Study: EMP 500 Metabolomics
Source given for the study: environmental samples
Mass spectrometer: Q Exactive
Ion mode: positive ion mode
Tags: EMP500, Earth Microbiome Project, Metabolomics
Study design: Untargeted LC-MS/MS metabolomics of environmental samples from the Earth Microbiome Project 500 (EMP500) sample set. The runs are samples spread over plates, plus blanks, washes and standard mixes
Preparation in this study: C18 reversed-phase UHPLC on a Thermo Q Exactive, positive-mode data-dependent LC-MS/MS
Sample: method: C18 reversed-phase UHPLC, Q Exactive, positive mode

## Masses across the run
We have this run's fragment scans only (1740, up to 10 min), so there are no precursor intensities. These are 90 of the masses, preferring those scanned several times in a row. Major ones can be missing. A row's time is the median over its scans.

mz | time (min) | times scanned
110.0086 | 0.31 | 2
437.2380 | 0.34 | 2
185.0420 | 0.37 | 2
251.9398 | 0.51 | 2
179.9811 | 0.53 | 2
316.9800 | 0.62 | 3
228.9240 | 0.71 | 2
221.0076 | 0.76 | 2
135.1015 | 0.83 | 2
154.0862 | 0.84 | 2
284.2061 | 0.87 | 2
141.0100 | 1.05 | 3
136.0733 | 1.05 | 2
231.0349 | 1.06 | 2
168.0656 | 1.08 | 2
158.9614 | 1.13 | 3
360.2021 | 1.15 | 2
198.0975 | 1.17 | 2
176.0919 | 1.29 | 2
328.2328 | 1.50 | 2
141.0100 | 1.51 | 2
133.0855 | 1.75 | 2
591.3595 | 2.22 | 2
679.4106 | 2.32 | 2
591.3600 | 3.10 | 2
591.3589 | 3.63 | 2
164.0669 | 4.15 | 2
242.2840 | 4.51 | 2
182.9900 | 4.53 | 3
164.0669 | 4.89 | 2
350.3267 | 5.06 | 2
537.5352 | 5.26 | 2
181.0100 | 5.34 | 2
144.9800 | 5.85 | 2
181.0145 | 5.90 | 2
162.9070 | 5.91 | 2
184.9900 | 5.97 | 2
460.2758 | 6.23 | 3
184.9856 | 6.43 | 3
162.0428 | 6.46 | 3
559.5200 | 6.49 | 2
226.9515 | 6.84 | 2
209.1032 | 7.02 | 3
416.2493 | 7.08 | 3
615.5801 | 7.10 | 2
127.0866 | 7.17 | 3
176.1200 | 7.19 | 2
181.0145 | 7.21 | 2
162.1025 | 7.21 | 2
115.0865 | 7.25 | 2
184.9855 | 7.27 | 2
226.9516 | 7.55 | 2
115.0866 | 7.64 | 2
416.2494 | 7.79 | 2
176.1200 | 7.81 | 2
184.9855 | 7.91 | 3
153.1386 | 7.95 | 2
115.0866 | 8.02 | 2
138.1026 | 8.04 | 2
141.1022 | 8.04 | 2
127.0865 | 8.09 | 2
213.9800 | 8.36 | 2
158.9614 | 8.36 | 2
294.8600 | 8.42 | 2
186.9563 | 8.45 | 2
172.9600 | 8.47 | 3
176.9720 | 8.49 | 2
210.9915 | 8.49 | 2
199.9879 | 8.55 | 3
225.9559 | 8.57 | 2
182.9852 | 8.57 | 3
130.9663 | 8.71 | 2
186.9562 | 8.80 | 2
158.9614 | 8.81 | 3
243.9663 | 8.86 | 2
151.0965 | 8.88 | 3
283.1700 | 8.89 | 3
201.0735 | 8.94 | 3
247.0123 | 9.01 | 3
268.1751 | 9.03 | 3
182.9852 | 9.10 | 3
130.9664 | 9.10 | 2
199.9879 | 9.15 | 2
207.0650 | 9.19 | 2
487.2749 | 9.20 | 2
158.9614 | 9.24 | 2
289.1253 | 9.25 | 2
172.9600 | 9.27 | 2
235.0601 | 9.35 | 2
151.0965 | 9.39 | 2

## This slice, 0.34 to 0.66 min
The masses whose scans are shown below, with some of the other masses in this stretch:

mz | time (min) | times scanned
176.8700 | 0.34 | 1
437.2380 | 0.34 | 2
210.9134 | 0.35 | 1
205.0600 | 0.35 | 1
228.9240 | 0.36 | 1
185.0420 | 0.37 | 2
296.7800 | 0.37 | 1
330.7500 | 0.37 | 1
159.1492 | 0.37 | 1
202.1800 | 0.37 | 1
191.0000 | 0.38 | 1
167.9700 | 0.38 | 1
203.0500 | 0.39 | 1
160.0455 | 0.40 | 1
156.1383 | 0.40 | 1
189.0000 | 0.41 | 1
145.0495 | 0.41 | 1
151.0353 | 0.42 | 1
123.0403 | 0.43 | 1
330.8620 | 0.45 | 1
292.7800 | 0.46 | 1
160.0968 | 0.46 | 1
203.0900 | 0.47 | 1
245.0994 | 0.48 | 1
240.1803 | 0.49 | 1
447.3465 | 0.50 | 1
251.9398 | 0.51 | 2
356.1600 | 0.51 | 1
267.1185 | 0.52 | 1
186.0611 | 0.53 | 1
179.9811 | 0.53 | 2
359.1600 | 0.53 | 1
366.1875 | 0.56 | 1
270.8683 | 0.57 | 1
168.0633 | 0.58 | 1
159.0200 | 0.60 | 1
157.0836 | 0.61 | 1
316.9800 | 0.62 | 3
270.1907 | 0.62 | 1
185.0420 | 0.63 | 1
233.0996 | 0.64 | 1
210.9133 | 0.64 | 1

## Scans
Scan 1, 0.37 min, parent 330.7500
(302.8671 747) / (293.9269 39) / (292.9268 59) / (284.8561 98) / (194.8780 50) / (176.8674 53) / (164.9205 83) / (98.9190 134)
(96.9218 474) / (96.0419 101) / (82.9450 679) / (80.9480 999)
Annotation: Likely inorganic or metal-containing ion.

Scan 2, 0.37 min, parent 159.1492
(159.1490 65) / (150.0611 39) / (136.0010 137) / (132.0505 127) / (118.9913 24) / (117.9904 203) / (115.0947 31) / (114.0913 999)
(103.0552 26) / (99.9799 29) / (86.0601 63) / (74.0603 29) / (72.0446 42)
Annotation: Likely formula C8H18N2O ([M+H]+, ion C8H19N2O+).
Peaks: 72.0446 C3H6NO+ (loss of C5H13N); 86.0601 C4H8NO+ (loss of C4H11N); 114.0913 C6H12NO+ (loss of C2H7N); 159.1490 precursor

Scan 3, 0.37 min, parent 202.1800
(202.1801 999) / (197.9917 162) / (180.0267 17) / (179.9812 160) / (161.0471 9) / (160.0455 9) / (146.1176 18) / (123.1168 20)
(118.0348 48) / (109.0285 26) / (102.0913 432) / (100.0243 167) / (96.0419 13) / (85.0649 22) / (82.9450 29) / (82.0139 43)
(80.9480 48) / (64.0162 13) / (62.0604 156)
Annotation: Tentatively 4-Hydroxy-1-(2-hydroxyethyl)-2,2,6,6-tetramethylpiperidine, CC1(C)CC(O)CC(C)(C)N1CCO or a related isomer (C11H23NO2, [M+H]+).
Candidates for C11H23NO2 [M+H]+, with the chance of each: 4-Hydroxy-1-(2-hydroxyethyl)-2,2,6,6-tetramethylpiperidine, CC1(C)CC(O)CC(C)(C)N1CCO, p=0.48; 1-(2-hydroxyethyl)-2,2,5,5-tetramethylpiperidin-4-ol, CC1(C)CN(CCO)C(C)(C)CC1O, p=0.07; 1-hydroxy-2,2,6-trimethyl-6-propylpiperidin-4-ol, CCCC1(C)CC(O)CC(C)(C)N1O, p=0.06; 1-(methoxymethyl)-2,2,6,6-tetramethylpiperidin-4-ol, COCN1C(C)(C)CC(O)CC1(C)C, p=0.04; 1-(2-hydroxyethyl)-2,2,5,6-tetramethylpiperidin-4-ol, CC1C(O)CC(C)(C)N(CCO)C1C, p=0.04; something else, p=0.31
Peaks: 62.0604 C2H8NO+; 85.0649 C5H9O+; 102.0913 C5H12NO+; 123.1168 C9H15+; 146.1176 C7H16NO2+ (loss of C4H8); 202.1801 precursor

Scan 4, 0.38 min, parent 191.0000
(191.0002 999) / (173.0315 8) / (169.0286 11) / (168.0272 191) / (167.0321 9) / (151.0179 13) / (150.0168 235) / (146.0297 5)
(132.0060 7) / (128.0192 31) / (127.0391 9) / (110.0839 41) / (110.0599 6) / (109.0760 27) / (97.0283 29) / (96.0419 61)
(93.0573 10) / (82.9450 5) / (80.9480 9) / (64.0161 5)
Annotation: Small ions: 97.0283 C5H5O2+.

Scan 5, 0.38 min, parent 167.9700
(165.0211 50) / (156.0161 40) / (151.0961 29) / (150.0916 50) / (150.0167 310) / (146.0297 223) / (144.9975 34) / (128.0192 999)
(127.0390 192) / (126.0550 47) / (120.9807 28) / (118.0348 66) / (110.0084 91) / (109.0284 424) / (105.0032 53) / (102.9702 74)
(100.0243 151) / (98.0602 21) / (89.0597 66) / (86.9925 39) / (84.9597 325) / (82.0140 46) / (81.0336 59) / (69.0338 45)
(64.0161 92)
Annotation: No annotation.

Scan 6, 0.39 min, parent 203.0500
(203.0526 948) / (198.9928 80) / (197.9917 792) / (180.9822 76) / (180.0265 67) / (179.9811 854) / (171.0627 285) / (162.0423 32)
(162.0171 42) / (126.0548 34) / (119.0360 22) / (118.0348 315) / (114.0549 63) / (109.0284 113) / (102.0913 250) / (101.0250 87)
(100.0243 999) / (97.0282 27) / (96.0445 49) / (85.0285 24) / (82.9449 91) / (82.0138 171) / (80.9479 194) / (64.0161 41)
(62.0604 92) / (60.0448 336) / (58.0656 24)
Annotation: Small ions: 114.0549 C5H8NO2+, 109.0284 C6H5O2+, 62.0604 C2H8NO+, 60.0448 C2H6NO+.

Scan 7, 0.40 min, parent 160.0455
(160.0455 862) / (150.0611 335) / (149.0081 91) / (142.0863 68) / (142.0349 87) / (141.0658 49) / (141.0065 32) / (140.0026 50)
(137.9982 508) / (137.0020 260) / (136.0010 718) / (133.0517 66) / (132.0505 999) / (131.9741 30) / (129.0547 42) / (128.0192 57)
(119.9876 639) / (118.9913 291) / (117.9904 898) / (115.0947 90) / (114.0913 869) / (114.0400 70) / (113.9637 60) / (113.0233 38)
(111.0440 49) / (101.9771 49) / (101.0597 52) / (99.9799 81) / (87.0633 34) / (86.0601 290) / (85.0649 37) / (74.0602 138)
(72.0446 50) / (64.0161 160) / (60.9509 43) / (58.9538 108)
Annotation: Mass differences fit CO to 132.0505.

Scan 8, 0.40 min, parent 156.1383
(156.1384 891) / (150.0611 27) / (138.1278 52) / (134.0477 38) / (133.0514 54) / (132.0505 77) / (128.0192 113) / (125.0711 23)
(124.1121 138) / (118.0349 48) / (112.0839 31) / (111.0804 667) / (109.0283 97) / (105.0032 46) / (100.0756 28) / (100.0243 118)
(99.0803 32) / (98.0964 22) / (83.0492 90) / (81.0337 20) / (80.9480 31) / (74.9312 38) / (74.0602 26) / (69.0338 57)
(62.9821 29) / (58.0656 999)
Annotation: Tentatively Triacetonamine, CC1(C)CC(=O)CC(C)(C)N1 (C9H17NO, [M+H]+).
Candidates for C9H17NO [M+H]+, with the chance of each: Triacetonamine, CC1(C)CC(=O)CC(C)(C)N1, p=0.57; something else, p=0.43
Peaks: 58.0656 C3H8N+ (loss of C6H10O); 69.0338 C4H5O+ (loss of C5H13N); 83.0492 C5H7O+ (loss of C4H11N); 111.0804 C7H11O+ (loss of C2H7N); 124.1121 C8H14N+ (loss of CH4O); 138.1278 C9H16N+ (loss of H2O); 156.1384 precursor

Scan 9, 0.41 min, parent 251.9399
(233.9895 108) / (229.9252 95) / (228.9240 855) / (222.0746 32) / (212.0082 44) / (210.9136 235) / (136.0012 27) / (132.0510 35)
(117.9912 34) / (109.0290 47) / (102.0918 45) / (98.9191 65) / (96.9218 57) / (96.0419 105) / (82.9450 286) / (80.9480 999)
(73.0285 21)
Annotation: Likely inorganic or metal-containing ion.

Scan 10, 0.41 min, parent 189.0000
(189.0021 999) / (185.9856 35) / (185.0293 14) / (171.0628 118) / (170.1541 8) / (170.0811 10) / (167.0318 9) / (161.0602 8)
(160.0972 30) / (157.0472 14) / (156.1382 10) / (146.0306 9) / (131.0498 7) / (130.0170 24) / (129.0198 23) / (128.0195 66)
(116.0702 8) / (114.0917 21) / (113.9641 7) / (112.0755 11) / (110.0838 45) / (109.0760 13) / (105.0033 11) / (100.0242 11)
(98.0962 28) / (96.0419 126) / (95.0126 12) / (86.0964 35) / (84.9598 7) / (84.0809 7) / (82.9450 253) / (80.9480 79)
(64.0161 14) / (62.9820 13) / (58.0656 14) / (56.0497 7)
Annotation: No annotation.

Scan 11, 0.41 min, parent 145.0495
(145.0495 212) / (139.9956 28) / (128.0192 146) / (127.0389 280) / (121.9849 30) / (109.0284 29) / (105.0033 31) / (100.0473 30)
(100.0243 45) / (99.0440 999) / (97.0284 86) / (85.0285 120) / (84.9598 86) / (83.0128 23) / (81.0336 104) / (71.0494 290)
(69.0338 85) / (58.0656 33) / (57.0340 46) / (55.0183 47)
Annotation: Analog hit: Monomethyl glutaric acid | COC(=O)CCCC(=O)O | [M+H-H2O]+ | delta +15.9949 | +O. Ion formula C6H9O4+. The link is tentative.
Peaks: 55.0183 C3H3O+ (loss of C3H6O3); 57.0340 C3H5O+ (loss of C3H4O3); 69.0338 C4H5O+ (loss of C2H4O3); 71.0494 C4H7O+ (loss of C2H2O3); 81.0336 C5H5O+ (loss of CH2O2 + H2O); 85.0285 C4H5O2+ (loss of C2H4O2); 97.0284 C5H5O2+ (loss of CH4O2); 99.0440 C5H7O2+ (loss of CH2O2); 127.0389 C6H7O3+ (loss of H2O); 145.0495 precursor

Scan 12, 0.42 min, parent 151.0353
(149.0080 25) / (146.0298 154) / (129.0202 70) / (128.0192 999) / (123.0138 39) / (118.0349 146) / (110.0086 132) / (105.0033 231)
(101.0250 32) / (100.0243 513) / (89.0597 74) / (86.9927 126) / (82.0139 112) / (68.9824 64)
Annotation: Likely magnesium adduct ion: MgC5H7N2O2+.

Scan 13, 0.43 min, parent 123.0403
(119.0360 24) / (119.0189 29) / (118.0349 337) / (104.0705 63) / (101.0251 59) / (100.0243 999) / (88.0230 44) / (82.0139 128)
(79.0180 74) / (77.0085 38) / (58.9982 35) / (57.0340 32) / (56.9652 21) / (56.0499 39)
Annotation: Likely magnesium adduct ion: MgC4H7N2O+.

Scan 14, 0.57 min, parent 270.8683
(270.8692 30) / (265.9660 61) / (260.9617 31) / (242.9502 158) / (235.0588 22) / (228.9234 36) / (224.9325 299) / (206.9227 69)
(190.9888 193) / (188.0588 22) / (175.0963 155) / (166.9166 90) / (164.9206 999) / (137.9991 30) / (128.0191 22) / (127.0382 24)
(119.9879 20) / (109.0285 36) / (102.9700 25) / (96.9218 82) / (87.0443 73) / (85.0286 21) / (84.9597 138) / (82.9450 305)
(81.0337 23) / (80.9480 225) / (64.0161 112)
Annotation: Likely inorganic or metal-containing ion.

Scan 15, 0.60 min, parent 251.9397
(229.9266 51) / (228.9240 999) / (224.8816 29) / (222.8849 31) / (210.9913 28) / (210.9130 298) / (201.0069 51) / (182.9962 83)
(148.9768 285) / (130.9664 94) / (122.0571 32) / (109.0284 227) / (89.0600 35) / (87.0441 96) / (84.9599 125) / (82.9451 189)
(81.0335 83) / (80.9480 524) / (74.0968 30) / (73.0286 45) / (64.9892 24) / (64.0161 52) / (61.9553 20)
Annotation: Likely inorganic or metal-containing ion.

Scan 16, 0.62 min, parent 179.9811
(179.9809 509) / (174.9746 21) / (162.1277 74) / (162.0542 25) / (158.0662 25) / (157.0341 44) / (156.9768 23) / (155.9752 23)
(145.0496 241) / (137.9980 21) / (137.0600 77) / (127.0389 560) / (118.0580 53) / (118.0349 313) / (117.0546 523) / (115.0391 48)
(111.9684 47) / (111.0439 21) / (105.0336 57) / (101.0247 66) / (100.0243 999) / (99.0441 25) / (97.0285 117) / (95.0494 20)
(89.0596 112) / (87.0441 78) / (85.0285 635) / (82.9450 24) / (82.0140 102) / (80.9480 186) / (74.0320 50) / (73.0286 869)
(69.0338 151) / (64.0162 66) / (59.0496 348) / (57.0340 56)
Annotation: Mass differences fit SO3 to 100.0243.

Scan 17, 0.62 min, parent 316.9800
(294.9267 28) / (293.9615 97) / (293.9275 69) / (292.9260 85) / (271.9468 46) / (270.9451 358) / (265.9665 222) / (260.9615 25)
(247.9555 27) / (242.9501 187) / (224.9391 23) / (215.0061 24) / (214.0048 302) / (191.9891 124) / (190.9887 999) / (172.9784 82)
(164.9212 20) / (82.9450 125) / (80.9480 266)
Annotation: Likely inorganic or metal-containing ion.

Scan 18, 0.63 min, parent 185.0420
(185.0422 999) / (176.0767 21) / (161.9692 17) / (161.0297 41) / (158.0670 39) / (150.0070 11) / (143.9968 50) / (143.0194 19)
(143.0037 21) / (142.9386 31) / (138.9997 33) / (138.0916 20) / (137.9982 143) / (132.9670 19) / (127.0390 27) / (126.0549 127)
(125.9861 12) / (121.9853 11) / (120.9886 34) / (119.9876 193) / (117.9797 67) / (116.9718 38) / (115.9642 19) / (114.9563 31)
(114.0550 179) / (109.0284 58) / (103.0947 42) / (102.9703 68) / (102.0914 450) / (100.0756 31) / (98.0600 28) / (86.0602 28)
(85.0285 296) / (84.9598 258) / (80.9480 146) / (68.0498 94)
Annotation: Tentative composition C6H10NaO5+. A better scan would help confirm this. Some main peaks are unassigned, so the spectrum may be mixed.

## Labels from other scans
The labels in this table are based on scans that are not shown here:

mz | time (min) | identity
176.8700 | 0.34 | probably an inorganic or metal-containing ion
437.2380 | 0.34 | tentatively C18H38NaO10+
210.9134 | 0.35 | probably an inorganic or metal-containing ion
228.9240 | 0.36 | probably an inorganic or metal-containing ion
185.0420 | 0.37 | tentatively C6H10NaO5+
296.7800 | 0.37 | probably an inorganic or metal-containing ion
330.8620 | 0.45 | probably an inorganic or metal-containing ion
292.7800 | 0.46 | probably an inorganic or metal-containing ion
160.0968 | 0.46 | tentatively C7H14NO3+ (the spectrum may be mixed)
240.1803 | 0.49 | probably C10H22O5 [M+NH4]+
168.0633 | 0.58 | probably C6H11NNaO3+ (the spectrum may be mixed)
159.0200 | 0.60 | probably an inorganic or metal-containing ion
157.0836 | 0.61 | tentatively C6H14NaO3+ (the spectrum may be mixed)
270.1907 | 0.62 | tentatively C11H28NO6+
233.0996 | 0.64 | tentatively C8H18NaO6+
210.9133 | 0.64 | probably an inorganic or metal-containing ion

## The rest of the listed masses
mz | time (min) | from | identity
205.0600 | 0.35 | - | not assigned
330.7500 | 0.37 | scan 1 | probably an inorganic or metal-containing ion
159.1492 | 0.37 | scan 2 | probably C8H18N2O [M+H]+
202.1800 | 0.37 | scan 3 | tentatively 4-Hydroxy-1-(2-hydroxyethyl)-2,2,6,6-tetramethylpiperidine or an isomer, C11H23NO2 [M+H]+, usually a lab contaminant
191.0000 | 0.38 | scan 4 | not assigned
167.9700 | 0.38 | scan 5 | not assigned
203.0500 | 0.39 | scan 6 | not assigned
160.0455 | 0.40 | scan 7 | not assigned
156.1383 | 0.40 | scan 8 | tentatively Triacetonamine, C9H17NO [M+H]+, usually a lab contaminant
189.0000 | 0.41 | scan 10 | not assigned
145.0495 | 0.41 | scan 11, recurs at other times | C6H9O4+ (perhaps background, or a peak's tail)
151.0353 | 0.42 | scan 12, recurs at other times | probably a magnesium adduct ion (perhaps background, or a peak's tail)
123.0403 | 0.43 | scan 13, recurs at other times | probably a magnesium adduct ion (perhaps background, or a peak's tail)
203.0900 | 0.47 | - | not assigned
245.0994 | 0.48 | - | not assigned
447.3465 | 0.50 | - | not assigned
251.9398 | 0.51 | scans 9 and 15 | probably an inorganic or metal-containing ion
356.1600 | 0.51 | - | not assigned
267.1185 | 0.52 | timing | probably [M+2Na-H]+ of the molecule that gives 240.1803 (C10H22O5)
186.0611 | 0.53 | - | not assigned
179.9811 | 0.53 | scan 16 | not assigned
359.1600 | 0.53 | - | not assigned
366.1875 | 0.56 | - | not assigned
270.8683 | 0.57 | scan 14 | probably an inorganic or metal-containing ion
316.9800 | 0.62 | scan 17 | probably an inorganic or metal-containing ion
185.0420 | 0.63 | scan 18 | tentatively C6H10NaO5+ (the spectrum may be mixed)

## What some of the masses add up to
- At 0.49 min, 2 masses probably come from one molecule, C10H22O5: 240.1803 [M+NH4]+ and 267.1185 [M+2Na-H]+.